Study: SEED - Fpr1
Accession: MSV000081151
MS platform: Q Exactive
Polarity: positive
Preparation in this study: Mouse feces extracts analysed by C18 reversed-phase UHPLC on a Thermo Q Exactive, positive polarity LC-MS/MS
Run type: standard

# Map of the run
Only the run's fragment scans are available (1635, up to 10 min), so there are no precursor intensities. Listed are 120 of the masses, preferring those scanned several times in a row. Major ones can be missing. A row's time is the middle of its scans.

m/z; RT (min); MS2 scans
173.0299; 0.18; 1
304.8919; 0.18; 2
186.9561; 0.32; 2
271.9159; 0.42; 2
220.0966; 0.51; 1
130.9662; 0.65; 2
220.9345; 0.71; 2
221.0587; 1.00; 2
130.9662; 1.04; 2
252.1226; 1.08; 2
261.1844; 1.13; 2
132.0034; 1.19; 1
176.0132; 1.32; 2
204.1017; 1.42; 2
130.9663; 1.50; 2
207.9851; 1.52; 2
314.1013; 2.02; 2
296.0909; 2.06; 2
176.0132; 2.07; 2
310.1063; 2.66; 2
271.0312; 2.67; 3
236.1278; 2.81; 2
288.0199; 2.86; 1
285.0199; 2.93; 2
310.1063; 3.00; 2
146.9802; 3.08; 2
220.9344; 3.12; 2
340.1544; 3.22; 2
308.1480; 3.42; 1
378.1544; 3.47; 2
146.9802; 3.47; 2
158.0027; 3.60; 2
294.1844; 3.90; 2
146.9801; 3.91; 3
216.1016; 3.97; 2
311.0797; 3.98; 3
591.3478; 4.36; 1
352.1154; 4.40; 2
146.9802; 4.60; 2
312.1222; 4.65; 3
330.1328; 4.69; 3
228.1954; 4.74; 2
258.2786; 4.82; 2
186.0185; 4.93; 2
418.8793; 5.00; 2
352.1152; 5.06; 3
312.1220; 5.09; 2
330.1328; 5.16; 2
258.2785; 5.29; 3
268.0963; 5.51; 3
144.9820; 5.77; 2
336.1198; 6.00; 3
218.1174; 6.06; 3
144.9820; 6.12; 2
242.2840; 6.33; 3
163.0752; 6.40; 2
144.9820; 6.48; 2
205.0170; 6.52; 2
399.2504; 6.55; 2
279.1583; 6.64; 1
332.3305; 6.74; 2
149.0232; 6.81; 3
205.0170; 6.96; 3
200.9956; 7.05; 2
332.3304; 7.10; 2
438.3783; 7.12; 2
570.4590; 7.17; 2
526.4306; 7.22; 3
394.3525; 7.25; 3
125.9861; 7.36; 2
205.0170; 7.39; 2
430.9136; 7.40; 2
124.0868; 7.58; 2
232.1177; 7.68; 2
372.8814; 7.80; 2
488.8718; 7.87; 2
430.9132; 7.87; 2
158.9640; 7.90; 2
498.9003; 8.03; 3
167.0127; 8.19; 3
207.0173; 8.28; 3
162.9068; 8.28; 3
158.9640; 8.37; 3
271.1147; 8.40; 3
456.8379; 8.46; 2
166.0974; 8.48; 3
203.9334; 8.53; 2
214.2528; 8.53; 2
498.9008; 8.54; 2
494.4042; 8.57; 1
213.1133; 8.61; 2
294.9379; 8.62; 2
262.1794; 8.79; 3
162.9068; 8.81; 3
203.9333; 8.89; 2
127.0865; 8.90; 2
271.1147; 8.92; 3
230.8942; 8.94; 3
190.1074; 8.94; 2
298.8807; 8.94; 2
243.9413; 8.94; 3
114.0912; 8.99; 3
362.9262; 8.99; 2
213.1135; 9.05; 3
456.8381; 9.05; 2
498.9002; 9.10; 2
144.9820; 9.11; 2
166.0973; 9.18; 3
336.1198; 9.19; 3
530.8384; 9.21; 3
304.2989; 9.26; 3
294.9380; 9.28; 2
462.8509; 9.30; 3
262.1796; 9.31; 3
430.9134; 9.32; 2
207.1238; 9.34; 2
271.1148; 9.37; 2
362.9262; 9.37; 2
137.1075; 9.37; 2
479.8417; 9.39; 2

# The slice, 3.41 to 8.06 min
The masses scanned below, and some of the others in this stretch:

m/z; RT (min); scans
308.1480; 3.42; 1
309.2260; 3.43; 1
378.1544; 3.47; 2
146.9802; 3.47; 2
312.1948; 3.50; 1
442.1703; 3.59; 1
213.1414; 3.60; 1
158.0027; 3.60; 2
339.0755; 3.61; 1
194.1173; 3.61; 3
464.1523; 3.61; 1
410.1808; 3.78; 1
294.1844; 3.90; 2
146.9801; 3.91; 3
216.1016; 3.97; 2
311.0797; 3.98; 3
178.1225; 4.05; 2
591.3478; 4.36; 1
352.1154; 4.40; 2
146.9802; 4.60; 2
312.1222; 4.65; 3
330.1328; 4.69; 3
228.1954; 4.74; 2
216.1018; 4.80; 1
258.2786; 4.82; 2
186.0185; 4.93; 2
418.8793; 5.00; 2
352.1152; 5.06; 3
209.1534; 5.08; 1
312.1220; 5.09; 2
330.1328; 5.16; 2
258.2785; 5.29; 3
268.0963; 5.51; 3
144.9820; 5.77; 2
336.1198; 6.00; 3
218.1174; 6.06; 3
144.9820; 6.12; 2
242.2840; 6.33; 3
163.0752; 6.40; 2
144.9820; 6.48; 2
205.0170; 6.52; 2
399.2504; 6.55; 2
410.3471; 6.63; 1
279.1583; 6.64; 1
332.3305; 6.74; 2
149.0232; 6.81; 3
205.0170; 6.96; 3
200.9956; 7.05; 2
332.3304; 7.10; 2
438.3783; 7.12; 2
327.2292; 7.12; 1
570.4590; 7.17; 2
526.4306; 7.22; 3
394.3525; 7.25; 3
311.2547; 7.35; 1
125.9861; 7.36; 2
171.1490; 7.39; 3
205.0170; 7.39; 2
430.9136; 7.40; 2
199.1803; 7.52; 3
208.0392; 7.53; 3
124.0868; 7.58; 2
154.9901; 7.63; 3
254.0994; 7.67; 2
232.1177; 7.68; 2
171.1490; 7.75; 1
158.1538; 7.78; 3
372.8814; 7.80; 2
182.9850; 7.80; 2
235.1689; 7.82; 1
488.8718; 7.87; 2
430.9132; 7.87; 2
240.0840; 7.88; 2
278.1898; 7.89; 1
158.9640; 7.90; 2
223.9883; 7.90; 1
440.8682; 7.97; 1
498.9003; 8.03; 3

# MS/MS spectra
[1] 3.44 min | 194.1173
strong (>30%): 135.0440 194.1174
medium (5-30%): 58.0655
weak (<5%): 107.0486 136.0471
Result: Tentatively (4-carboxyphenyl)methyl-trimethylazanium, C[N+](C)(C)Cc1ccc(C(=O)O)cc1 (C11H16NO2, [M]+).
Annotated peaks:
58.0655 C3H8N+
135.0440 C8H7O2+
194.1174 precursor
Ranked candidates for C11H16NO2 [M]+:
0.58 (4-carboxyphenyl)methyl-trimethylazanium, C[N+](C)(C)Cc1ccc(C(=O)O)cc1
0.06 (3-carboxyphenyl)methyl-trimethylazanium, C[N+](C)(C)Cc1cccc(C(=O)O)c1
0.36 other

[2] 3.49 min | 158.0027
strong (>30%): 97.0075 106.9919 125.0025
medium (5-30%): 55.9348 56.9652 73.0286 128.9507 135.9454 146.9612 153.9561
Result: No annotation.

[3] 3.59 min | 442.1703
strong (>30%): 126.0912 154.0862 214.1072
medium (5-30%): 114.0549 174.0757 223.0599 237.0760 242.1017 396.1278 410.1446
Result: Precursor loses CH4O to 410.1446, C2H6O to 396.1278. Ranked ion formulas (unconfirmed): C20H28NO10+, score 0.85. If C20H28NO10+: assigned ions: 410.1446 C19H24NO9+, 396.1278 C18H22NO9+, 242.1017 C11H16NO5+, 237.0760 C12H13O5+, 223.0599 C11H11O5+, 214.1072 C10H16NO4+, 174.0757 C7H12NO4+, 154.0862 C8H12NO2+, 126.0912 C7H12NO+, 114.0549 C5H8NO2+.

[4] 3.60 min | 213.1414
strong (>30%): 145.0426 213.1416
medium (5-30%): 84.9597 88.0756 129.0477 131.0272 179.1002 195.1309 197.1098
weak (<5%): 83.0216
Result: Precursor loses H2O to 195.1309.

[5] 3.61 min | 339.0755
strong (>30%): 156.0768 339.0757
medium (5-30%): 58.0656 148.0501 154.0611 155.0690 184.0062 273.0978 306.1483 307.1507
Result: [M+H]+ of C13H14N4O5S; a weak lead is COc1cc(NS(=O)(=O)c2ccc(NC=O)cc2)nc(OC)n1 or something close to it. Likely class: Benzene and substituted derivatives.
Annotated peaks:
58.0656 C3H8N+
148.0501 C7H6N3O+
154.0611 C6H8N3O2+
155.0690 C6H9N3O2+•
156.0768 C6H10N3O2+
184.0062 C7H6NO3S+
273.0978 C13H13N4O3+
339.0757 precursor
Ranked candidates for C13H14N4O5S [M+H]+:
0.41 COc1cc(NS(=O)(=O)c2ccc(NC=O)cc2)nc(OC)n1
0.08 COc1cc(OC)nc(NS(=O)(=O)c2ccc(NC=O)cc2)n1 (in silico)
0.51 other

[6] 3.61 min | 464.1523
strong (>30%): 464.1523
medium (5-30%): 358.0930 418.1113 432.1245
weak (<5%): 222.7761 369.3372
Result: Precursor loses CH4O to 432.1245, C2H6O to 418.1113. Ranked ion formulas (unconfirmed): C20H27NNaO10+, score 0.15.

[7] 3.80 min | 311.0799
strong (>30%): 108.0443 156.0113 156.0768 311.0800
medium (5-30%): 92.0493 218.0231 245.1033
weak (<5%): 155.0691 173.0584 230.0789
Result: Sulfadimethoxine, C12H14N4O4S, [M+H]+, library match (level 2). SMILES c1(OC)nc(NS(=O)(=O)c2ccc(N)cc2)cc(OC)n1. Class: Benzene and substituted derivatives.
Annotated peaks:
92.0493 C6H6N+ from *c1ccc(N)cc1
108.0443 C6H6NO+
156.0113 C6H6NO2S+ from *S(=O)(=O)c1ccc(N)cc1
156.0768 C6H10N3O2+ from *Nc1cc(OC)nc(OC)n1
218.0231 C6H8N3O4S+ from *S(=O)(=O)Nc1cc(OC)nc(OC)n1
245.1033 C12H13N4O2+
311.0800 precursor

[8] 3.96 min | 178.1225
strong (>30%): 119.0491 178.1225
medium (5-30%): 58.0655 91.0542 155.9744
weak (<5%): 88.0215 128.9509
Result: Composition C11H16NO+; not identified further.
Annotated peaks:
58.0655 C3H8N+
91.0542 C7H7+
119.0491 C8H7O+
178.1225 precursor
Ranked candidates for C11H16NO [M]+:
0.34 (3-formylphenyl)methyl-trimethylazanium, C[N+](C)(C)Cc1cccc(C=O)c1
0.27 (2-formylphenyl)methyl-trimethylazanium, C[N+](C)(C)Cc1ccccc1C=O
0.16 trimethyl(phenacyl)azanium, C[N+](C)(C)CC(=O)c1ccccc1
0.04 (4-formylphenyl)methyl-trimethylazanium, C[N+](C)(C)Cc1ccc(C=O)cc1
0.19 other

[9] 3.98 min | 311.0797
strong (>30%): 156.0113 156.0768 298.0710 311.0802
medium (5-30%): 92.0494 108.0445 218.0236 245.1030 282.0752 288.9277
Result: [M+H]+ of C12H14N4O4S: Sulfadimethoxine, COc1cc(NS(=O)(=O)c2ccc(N)cc2)nc(OC)n1, or an isomer much like it. Likely class: Benzene and substituted derivatives.
Annotated peaks:
92.0494 C6H6N+
108.0445 C6H6NO+
156.0113 C6H6NO2S+
156.0768 C6H10N3O2+
218.0236 C6H8N3O4S+
245.1030 C12H13N4O2+
298.0710 C11H14N4O4S+•
311.0802 precursor
Ranked candidates for C12H14N4O4S [M+H]+:
0.38 Sulfadimethoxine, COc1cc(NS(=O)(=O)c2ccc(N)cc2)nc(OC)n1
0.10 sulphamoprine, COc1cc(OC)nc(NS(=O)(=O)c2ccc(N)cc2)n1
0.05 Sulfadoxine, COc1ncnc(NS(=O)(=O)c2ccc(N)cc2)c1OC
0.47 other

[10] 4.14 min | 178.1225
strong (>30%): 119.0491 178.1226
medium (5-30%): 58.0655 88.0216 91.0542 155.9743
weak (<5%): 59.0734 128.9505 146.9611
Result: Composition C11H16NO+; not identified further.
Annotated peaks:
58.0655 C3H8N+
91.0542 C7H7+
119.0491 C8H7O+
178.1226 precursor
Ranked candidates for C11H16NO [M]+:
0.34 (3-formylphenyl)methyl-trimethylazanium, C[N+](C)(C)Cc1cccc(C=O)c1
0.27 (2-formylphenyl)methyl-trimethylazanium, C[N+](C)(C)Cc1ccccc1C=O
0.16 trimethyl(phenacyl)azanium, C[N+](C)(C)CC(=O)c1ccccc1
0.04 (4-formylphenyl)methyl-trimethylazanium, C[N+](C)(C)Cc1ccc(C=O)cc1
0.19 other

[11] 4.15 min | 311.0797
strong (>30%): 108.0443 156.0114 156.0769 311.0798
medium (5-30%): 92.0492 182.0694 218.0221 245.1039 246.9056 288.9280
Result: Formula C12H14N4O4S, ion [M+H]+. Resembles Sulfadimethoxine (COc1cc(NS(=O)(=O)c2ccc(N)cc2)nc(OC)n1) but not peak for peak; possibly an isomer. Ambiguous: Sulfadoxine (COc1ncnc(NS(=O)(=O)c2ccc(N)cc2)c1OC) fits too. Belongs to Benzene and substituted derivatives.
Annotated peaks:
108.0443 C6H6NO+
156.0114 C6H6NO2S+
156.0769 C6H10N3O2+
218.0221 C6H8N3O4S+
245.1039 C12H13N4O2+
311.0798 precursor

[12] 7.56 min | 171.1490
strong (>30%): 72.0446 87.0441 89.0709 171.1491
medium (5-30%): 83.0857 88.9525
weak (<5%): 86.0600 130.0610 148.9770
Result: Likely formula C9H18N2O ([M+H]+, ion C9H19N2O+).

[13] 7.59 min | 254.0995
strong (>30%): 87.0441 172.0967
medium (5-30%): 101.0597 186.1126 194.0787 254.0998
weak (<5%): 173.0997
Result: Tentatively 2-[acetyl(2-acetyloxyethyl)amino]ethyl acetate, CC(=O)OCCN(CCOC(C)=O)C(C)=O (C10H17NO5, [M+Na]+). Likely class: Carboxylic acids and derivatives.
Annotated peaks:
87.0441 C4H7O2+
101.0597 C5H9O2+
172.0967 C8H14NO3+
186.1126 C9H16NO3+
194.0787 C8H13NNaO3+
254.0998 precursor
Ranked candidates for C10H17NO5 [M+Na]+:
0.65 2-[acetyl(2-acetyloxyethyl)amino]ethyl acetate, CC(=O)OCCN(CCOC(C)=O)C(C)=O
0.35 other

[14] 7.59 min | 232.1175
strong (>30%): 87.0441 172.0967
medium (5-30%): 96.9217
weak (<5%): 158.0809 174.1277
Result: Tentatively 2-[acetyl(2-acetyloxyethyl)amino]ethyl acetate, CC(=O)OCCN(CCOC(C)=O)C(C)=O (C10H17NO5, [M+H]+). Likely class: Carboxylic acids and derivatives.
Annotated peaks:
87.0441 C4H7O2+
172.0967 C8H14NO3+
Ranked candidates for C10H17NO5 [M+H]+:
0.51 2-[acetyl(2-acetyloxyethyl)amino]ethyl acetate, CC(=O)OCCN(CCOC(C)=O)C(C)=O
0.49 other

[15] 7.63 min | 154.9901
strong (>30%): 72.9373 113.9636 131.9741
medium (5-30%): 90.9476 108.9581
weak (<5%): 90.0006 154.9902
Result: Reads as inorganic or metal-containing ion.

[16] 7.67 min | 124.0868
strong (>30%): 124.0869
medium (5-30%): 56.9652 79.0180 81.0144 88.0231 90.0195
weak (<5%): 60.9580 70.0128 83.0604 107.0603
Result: Ion formula probably C6H10N3+.

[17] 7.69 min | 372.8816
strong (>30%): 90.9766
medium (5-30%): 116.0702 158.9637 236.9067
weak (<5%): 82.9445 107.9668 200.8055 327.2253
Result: Reads as inorganic or metal-containing ion.

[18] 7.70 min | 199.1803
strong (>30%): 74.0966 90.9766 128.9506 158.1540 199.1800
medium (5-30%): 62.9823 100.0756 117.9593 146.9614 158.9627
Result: Ion formula probably C11H23N2O+.

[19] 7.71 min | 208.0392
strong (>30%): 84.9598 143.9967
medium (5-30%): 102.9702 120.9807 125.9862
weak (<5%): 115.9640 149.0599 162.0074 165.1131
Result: Reads as calcium adduct ion (CaC7H10N3O2+).

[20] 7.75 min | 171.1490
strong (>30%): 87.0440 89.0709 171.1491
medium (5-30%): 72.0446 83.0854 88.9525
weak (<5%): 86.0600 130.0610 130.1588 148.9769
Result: Likely formula C9H18N2O ([M+H]+, ion C9H19N2O+).

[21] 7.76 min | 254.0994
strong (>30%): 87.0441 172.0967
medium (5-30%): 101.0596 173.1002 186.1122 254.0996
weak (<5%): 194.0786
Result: Tentatively 2-[acetyl(2-acetyloxyethyl)amino]ethyl acetate, CC(=O)OCCN(CCOC(C)=O)C(C)=O (C10H17NO5, [M+Na]+). Likely class: Carboxylic acids and derivatives.
Annotated peaks:
87.0441 C4H7O2+
101.0596 C5H9O2+
172.0967 C8H14NO3+
186.1122 C9H16NO3+
254.0996 precursor
Ranked candidates for C10H17NO5 [M+Na]+:
0.65 2-[acetyl(2-acetyloxyethyl)amino]ethyl acetate, CC(=O)OCCN(CCOC(C)=O)C(C)=O
0.35 other

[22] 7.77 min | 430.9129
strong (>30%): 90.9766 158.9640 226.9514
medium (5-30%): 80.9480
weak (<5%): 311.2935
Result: Reads as salt cluster ion.

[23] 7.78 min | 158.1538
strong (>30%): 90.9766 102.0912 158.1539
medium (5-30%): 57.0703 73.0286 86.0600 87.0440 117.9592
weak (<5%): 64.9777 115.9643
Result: Ion formula probably C9H20NO+.

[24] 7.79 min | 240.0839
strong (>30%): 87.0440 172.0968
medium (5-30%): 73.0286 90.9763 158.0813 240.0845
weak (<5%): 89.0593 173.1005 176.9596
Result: Ion formula probably C9H15NNaO5+. This ion alone may not settle the call.
Annotated peaks:
73.0286 C3H5O2+
87.0440 C4H7O2+
158.0813 C7H12NO3+
172.0968 C8H14NO3+
240.0845 precursor

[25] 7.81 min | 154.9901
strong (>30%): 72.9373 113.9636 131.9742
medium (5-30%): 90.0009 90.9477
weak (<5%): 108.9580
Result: Reads as inorganic or metal-containing ion.

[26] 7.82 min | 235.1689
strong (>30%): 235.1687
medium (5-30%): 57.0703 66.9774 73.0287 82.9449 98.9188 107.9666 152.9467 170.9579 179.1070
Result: Composition C15H23O2+; not identified further.

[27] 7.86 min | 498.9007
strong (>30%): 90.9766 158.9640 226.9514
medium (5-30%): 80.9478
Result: Reads as salt cluster ion.

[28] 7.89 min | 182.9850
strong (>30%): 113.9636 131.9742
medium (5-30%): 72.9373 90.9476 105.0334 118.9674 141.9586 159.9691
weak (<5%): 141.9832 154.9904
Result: Reads as inorganic or metal-containing ion.

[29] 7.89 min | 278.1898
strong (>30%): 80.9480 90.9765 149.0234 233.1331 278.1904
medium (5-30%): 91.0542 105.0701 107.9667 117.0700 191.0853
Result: Composition C20H24N+; not identified further. Much of the strong signal is not assigned to this ion.

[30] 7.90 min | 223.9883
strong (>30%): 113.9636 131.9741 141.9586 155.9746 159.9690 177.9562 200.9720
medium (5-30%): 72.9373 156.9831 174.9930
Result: Reads as inorganic or metal-containing ion.

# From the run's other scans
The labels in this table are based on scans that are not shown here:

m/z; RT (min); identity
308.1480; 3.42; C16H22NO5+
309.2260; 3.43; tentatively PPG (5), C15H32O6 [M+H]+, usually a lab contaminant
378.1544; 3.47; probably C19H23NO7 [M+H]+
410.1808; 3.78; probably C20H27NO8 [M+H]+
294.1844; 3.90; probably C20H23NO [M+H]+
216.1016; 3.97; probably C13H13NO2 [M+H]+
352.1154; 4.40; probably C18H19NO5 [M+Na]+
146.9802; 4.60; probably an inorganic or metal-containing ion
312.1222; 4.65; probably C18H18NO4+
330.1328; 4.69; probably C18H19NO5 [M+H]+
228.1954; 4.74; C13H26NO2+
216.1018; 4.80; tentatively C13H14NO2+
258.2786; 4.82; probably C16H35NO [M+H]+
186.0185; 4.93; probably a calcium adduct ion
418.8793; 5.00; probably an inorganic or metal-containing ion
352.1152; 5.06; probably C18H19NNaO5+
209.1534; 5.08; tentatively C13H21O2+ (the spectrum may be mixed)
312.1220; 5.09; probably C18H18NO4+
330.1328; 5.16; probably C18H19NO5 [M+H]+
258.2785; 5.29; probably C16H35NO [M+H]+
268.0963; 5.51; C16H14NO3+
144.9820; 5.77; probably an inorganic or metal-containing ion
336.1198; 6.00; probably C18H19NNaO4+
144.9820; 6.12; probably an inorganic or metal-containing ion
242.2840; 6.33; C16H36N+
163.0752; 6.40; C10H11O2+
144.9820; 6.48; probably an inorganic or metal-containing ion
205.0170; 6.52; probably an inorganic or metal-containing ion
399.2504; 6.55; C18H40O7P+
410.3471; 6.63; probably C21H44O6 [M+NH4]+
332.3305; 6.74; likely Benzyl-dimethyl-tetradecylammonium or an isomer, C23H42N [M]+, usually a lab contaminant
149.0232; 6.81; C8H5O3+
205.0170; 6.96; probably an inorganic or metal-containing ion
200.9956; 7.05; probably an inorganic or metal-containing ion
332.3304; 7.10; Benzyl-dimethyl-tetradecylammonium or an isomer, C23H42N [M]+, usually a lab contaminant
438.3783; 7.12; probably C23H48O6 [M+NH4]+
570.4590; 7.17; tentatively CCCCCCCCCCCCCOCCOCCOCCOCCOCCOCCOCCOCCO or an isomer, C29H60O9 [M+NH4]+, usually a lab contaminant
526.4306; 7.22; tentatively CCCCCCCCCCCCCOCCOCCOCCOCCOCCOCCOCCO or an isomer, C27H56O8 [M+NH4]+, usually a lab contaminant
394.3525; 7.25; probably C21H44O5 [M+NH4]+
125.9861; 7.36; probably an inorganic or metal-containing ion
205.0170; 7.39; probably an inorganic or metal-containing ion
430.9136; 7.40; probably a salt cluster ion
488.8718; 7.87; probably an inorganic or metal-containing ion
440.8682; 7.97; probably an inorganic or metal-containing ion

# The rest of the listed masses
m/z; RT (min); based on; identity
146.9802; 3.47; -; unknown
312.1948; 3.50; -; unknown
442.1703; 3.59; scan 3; unknown
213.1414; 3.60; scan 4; unknown
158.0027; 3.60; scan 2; unknown
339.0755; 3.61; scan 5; tentatively COc1cc(NS(=O)(=O)c2ccc(NC=O)cc2)nc(OC)n1 or an isomer, C13H14N4O5S [M+H]+
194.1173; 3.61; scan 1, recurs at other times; tentatively (4-carboxyphenyl)methyl-trimethylazanium, C11H16NO2 [M]+, usually a lab contaminant (perhaps background, or a peak's tail)
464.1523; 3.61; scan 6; unknown
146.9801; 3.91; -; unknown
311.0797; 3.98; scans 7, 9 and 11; putatively Sulfadimethoxine, C12H14N4O4S [M+H]+, often an added standard
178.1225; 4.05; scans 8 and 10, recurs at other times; C11H16NO+ (perhaps background, or a peak's tail)
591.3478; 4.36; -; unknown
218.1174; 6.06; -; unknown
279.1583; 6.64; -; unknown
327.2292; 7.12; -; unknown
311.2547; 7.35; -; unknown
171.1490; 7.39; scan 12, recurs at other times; probably C9H18N2O [M+H]+ (perhaps background, or a peak's tail)
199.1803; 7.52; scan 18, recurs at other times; tentatively C11H23N2O+ (perhaps background, or a peak's tail)
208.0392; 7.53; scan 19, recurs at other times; probably a calcium adduct ion (perhaps background, or a peak's tail)
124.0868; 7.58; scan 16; tentatively C6H10N3+
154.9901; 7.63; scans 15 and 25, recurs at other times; probably an inorganic or metal-containing ion (perhaps background, or a peak's tail)
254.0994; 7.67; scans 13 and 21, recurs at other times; tentatively 2-[acetyl(2-acetyloxyethyl)amino]ethyl acetate, C10H17NO5 [M+Na]+, usually a lab contaminant (perhaps background, or a peak's tail)
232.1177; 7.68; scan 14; tentatively 2-[acetyl(2-acetyloxyethyl)amino]ethyl acetate, C10H17NO5 [M+H]+, usually a lab contaminant
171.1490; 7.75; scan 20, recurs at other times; probably C9H18N2O [M+H]+ (perhaps background, or a peak's tail)
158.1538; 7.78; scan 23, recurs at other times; tentatively C9H20NO+ (perhaps background, or a peak's tail)
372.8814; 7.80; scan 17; probably an inorganic or metal-containing ion
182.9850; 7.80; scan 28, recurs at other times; probably an inorganic or metal-containing ion (perhaps background, or a peak's tail)
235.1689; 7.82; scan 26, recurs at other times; probably C15H23O2+ (perhaps background, or a peak's tail)
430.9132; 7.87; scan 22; probably a salt cluster ion
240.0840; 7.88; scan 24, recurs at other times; tentatively C9H15NNaO5+ (perhaps background, or a peak's tail)
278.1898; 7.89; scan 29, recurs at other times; probably C20H24N+ (the spectrum may be mixed) (perhaps background, or a peak's tail)
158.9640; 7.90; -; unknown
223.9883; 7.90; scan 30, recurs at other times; probably an inorganic or metal-containing ion (perhaps background, or a peak's tail)
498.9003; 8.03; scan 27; probably a salt cluster ion